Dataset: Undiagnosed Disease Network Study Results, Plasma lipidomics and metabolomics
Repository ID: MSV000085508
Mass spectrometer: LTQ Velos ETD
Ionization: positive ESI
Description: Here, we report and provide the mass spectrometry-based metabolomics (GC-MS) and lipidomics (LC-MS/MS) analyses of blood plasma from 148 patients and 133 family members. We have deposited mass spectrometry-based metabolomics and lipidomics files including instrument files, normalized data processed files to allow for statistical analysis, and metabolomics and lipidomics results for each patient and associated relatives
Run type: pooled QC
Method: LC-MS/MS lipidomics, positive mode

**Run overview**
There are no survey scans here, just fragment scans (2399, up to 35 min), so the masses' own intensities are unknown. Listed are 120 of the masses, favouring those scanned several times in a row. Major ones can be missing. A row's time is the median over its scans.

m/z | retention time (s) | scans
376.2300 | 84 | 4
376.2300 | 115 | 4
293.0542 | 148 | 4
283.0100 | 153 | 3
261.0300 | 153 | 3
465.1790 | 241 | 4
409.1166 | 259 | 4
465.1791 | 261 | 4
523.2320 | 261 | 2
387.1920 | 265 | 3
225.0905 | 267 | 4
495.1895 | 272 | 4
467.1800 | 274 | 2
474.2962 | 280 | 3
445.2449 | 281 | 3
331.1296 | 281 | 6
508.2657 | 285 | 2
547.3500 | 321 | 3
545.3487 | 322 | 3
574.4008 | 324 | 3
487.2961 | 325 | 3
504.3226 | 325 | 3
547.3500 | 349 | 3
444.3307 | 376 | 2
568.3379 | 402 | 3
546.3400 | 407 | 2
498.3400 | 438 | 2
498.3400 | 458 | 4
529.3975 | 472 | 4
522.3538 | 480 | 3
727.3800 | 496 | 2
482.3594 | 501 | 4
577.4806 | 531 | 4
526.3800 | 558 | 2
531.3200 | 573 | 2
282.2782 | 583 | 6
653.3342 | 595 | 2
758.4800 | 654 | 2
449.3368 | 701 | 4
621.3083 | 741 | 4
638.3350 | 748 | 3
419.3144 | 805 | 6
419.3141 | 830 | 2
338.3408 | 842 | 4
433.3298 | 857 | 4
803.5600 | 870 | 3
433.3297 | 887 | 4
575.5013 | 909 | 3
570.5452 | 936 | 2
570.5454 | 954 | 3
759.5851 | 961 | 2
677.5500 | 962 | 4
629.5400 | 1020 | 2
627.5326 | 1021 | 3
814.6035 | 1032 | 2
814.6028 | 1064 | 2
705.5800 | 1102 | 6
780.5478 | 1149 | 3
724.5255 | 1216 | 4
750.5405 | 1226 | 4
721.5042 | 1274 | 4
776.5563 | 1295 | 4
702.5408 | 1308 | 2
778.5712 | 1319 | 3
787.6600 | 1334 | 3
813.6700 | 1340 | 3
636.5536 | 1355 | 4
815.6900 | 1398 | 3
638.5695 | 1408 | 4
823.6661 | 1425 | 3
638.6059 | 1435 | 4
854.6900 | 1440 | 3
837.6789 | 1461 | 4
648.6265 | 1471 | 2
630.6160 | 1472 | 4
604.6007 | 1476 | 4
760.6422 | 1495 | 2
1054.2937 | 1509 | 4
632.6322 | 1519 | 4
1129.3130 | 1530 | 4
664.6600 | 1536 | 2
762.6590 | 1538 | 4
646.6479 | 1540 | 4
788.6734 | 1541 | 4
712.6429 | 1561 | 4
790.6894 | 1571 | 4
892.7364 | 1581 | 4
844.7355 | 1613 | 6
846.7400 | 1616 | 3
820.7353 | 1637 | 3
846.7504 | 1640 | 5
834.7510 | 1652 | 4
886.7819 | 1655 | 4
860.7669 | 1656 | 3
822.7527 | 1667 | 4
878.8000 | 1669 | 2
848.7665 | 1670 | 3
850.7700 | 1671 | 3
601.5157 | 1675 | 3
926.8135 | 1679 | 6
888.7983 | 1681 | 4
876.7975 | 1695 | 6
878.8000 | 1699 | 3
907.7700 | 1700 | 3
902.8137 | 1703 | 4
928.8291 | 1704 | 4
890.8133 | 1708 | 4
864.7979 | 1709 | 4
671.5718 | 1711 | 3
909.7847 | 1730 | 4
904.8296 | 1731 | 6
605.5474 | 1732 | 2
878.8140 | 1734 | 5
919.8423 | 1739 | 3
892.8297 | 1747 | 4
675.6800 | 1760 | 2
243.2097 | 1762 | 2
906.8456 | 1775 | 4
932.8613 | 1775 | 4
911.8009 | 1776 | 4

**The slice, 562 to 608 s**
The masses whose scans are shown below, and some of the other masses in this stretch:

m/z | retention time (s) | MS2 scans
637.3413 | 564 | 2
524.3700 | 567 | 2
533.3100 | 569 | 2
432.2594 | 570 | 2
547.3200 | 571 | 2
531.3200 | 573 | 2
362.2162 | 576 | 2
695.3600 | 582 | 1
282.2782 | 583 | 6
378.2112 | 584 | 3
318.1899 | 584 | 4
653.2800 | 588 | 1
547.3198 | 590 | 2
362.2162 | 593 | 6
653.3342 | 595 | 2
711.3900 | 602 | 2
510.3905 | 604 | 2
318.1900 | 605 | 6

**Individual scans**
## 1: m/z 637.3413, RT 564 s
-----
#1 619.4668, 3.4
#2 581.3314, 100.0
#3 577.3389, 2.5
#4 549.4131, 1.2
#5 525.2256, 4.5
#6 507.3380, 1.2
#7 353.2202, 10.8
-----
Level 4: C36H41FN8O2 | [M+H]+.

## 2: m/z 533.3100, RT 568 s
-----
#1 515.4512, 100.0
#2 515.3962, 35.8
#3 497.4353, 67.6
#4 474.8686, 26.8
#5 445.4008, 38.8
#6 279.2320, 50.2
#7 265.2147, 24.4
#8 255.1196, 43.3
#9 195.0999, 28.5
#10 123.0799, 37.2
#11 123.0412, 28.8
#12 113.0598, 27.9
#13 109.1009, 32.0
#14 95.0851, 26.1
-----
Ion formula probably C30H45O8+. This scan alone may not settle the call.

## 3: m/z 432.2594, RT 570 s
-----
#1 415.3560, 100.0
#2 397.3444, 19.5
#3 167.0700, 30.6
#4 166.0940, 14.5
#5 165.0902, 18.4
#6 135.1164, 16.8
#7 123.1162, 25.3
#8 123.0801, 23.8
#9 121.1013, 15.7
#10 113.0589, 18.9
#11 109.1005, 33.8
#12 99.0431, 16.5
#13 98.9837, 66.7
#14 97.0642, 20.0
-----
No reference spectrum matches. Formula: undetermined. By mass alone: 135.1164 C10H15+, 123.1162 C9H15+, 123.0801 C8H11O+, 121.1013 C9H13+, 109.1005 C8H13+.

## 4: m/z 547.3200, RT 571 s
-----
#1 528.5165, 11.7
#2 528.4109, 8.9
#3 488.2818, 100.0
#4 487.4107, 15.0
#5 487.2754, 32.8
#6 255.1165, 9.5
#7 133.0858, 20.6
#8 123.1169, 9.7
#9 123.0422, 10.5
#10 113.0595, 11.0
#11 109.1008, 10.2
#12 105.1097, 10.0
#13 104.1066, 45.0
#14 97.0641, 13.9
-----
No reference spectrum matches. Formula: undetermined. By mass alone: 133.0858 C6H13O3+, 123.1169 C9H15+, 113.0595 C6H9O2+, 109.1008 C8H13+, 104.1066 C5H14NO+.

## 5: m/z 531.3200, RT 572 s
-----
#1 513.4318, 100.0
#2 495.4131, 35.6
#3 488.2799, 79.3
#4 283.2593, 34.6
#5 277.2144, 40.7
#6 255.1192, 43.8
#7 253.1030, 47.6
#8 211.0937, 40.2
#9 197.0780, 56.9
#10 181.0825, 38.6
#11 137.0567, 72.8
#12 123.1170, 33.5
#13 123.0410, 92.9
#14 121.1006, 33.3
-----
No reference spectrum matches. Formula: undetermined. By mass alone: 123.1170 C9H15+, 121.1006 C9H13+.

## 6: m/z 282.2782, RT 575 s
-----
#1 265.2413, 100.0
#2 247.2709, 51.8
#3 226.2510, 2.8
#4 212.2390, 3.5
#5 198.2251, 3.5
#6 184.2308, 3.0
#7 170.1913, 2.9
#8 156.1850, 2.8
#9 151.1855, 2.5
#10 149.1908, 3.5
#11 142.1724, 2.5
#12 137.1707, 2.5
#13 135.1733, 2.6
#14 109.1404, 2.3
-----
Ion formula probably C18H36NO+.

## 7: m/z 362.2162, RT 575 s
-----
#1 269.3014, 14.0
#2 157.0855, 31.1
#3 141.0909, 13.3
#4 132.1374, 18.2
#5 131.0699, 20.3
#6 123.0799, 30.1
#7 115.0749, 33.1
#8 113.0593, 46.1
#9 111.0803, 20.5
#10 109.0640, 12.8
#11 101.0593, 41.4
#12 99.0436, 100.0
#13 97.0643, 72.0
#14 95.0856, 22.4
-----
Ion C17H32NO7+, likely [M+NH4]+ of C17H28O7; structure open.

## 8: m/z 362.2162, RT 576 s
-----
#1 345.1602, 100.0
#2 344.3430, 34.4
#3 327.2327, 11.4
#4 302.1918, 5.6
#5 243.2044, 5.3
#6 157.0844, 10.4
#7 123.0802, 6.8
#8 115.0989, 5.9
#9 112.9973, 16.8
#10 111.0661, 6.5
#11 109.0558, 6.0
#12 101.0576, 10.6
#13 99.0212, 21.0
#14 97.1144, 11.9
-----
The ion is C17H32NO7+. This scan alone may not settle the call.

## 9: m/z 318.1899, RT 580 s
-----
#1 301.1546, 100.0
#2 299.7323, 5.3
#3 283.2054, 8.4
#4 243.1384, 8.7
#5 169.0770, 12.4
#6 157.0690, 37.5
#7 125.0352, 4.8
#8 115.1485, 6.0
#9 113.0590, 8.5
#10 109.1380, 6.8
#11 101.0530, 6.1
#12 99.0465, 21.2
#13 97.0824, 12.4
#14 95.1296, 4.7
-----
The ion is C15H28NO6+. This scan alone may not settle the call.

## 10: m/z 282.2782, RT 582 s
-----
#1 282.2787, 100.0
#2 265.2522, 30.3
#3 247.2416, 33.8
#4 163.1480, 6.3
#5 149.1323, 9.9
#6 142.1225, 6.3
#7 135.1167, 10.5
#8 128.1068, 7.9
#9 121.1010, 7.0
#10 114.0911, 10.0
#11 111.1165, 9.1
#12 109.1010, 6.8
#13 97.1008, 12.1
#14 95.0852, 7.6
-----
A weak lead: FA 18:1 amide, C18H35NO, [M+H]+.

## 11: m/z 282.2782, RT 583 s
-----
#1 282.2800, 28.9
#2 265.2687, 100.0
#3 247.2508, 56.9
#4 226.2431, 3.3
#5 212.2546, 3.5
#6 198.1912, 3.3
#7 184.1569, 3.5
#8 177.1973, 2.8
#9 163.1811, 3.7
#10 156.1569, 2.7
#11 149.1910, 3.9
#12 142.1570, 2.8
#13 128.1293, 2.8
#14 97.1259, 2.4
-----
Ion formula probably C18H36NO+. This scan alone may not settle the call. Some main peaks are unassigned, so the spectrum may be mixed.

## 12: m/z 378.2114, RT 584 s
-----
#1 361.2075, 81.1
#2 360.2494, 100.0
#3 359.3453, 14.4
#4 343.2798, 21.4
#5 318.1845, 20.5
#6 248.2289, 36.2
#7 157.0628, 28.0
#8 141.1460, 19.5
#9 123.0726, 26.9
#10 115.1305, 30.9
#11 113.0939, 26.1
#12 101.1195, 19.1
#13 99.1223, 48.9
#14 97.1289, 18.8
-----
Ion formula probably C17H32NO8+. This scan alone may not settle the call.

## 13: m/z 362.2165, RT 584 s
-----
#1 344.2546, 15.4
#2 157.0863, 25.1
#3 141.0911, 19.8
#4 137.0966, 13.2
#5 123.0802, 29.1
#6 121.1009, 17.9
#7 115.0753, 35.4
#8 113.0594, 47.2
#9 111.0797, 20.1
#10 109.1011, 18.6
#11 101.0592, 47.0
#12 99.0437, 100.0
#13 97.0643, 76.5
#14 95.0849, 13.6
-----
Ion C17H32NO7+, likely [M+NH4]+ of C17H28O7; structure open.

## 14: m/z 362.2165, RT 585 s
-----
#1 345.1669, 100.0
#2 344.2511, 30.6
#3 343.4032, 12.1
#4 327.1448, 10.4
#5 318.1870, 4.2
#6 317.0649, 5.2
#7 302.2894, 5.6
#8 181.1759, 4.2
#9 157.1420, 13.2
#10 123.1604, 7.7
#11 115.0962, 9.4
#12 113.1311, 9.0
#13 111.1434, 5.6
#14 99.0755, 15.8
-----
The ion is C17H32NO7+. This scan alone may not settle the call.

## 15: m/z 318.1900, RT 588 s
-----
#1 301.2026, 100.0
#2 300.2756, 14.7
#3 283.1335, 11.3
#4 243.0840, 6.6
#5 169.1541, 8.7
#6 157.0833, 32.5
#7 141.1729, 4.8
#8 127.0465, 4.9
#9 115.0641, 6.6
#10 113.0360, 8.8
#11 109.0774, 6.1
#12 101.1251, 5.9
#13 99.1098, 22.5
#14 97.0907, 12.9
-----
The ion is C15H28NO6+. This scan alone may not settle the call. Some main peaks are unassigned, so the spectrum may be mixed.

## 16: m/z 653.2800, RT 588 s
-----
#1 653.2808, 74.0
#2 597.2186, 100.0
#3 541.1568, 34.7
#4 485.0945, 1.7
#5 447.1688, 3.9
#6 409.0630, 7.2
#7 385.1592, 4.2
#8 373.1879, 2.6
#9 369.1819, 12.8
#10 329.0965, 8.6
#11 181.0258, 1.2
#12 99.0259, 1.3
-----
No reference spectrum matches. Candidate ion formulas, none certain: C36H40F3N2O6+, score 0.38. Mass differences fit C4H8 to 597.2186.

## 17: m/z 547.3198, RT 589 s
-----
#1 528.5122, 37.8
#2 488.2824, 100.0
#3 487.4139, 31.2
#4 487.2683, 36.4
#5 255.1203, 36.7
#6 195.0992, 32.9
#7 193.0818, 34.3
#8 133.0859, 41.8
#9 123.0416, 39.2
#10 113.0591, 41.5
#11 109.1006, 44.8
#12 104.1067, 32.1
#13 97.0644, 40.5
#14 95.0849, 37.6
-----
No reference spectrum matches. Formula: undetermined. By mass alone: 133.0859 C6H13O3+, 109.1006 C8H13+, 104.1067 C5H14NO+, 97.0644 C6H9O+, 95.0849 C7H11+.

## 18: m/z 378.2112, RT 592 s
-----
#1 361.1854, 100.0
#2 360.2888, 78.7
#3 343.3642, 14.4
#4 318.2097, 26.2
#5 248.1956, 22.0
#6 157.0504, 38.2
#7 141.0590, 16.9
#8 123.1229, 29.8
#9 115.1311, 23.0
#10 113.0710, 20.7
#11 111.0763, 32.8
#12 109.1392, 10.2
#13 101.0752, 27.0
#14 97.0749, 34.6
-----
Ion formula probably C17H32NO8+. This scan alone may not settle the call.

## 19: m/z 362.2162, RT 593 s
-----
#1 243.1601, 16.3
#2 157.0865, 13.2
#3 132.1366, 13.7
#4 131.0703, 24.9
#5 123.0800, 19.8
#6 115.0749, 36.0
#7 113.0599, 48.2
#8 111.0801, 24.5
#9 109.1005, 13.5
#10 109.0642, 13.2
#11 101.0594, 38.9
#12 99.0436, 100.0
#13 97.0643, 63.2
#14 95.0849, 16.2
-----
Ion C17H32NO7+, likely [M+NH4]+ of C17H28O7; structure open.

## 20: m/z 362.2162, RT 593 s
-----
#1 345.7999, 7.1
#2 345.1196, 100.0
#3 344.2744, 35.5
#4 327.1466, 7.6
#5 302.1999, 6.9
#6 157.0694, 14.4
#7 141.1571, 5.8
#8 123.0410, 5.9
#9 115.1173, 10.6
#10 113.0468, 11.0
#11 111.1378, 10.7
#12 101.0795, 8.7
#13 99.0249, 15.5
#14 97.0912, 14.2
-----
The ion is C17H32NO7+. This scan alone may not settle the call.

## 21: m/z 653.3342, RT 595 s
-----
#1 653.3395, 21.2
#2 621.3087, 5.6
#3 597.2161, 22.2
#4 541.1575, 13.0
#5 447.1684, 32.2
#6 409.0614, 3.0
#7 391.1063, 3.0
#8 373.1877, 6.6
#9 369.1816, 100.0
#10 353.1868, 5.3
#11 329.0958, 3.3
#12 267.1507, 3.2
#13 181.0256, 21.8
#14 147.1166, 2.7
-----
Best formula C36H41FN8O3 as [M+H]+; not identified further.

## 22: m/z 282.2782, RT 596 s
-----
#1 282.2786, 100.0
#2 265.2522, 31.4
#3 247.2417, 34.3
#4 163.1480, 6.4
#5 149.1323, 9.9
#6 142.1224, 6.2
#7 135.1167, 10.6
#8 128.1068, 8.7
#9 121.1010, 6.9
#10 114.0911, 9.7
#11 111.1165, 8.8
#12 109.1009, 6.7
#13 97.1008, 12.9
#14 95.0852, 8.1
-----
A weak lead: FA 18:1 amide, C18H35NO, [M+H]+.

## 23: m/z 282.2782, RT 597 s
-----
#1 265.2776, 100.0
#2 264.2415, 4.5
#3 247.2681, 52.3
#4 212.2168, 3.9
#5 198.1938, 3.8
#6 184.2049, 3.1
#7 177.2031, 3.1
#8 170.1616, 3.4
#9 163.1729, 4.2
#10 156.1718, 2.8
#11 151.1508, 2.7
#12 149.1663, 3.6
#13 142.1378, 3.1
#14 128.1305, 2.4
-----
Ion formula probably C18H36NO+.

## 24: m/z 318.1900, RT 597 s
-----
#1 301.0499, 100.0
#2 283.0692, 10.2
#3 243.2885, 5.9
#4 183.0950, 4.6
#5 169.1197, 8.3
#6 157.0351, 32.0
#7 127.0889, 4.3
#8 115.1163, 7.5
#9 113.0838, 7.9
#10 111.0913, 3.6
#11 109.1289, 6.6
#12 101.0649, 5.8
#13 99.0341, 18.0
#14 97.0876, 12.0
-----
The ion is C15H28NO6+. This scan alone may not settle the call. Some main peaks are unassigned, so the spectrum may be mixed.

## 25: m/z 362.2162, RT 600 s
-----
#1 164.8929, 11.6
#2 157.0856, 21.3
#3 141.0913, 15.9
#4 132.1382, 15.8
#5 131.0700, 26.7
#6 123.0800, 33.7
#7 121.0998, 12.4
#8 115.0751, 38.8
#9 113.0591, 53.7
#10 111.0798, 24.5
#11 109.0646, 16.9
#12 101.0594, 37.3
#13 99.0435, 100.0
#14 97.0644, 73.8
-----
Ion C17H32NO7+, likely [M+NH4]+ of C17H28O7; structure open.

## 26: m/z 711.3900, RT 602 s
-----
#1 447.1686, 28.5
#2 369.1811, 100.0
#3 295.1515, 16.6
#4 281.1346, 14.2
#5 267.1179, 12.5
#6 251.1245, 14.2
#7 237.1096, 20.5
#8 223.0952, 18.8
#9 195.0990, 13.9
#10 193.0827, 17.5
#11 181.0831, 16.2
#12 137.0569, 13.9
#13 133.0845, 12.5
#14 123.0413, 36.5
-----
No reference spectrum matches. Formula: undetermined.

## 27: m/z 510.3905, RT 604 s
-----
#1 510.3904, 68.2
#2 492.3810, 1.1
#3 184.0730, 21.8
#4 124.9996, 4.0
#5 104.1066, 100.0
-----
Probably LPC O-18:0, C26H56NO6P, as [M+H]+.

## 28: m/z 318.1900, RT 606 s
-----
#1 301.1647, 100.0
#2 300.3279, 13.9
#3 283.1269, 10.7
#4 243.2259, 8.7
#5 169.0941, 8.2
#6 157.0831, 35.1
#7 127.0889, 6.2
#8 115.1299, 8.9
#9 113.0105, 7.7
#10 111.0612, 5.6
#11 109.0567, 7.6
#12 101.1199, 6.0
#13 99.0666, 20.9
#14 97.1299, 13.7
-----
The ion is C15H28NO6+. This scan alone may not settle the call.

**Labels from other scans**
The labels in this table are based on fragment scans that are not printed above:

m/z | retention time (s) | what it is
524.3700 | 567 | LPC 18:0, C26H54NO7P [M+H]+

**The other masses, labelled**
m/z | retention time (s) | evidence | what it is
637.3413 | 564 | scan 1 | probably C36H41FN8O2 [M+H]+
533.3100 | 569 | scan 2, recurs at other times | tentatively C30H45O8+ (perhaps background, or a peak's tail)
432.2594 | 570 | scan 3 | not assigned
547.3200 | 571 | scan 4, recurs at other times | not assigned (perhaps background, or a peak's tail)
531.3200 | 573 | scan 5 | not assigned
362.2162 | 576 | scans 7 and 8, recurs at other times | probably C17H28O7 [M+NH4]+ (perhaps background, or a peak's tail)
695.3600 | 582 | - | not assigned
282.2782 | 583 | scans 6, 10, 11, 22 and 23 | tentatively FA 18:1 amide, C18H35NO [M+H]+, usually a lab contaminant
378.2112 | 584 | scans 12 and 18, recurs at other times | tentatively C17H32NO8+ (perhaps background, or a peak's tail)
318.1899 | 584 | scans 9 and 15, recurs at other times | probably C15H28NO6+ (perhaps background, or a peak's tail)
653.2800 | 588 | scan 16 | not assigned
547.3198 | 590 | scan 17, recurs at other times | not assigned (perhaps background, or a peak's tail)
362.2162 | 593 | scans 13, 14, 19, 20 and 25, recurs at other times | probably C17H28O7 [M+NH4]+ (perhaps background, or a peak's tail)
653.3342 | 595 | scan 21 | probably C36H41FN8O3 [M+H]+
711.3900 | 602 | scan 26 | not assigned
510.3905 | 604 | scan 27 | likely LPC O-18:0, C26H56NO6P [M+H]+
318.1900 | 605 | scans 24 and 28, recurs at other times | probably C15H28NO6+ (the spectrum may be mixed) (perhaps background, or a peak's tail)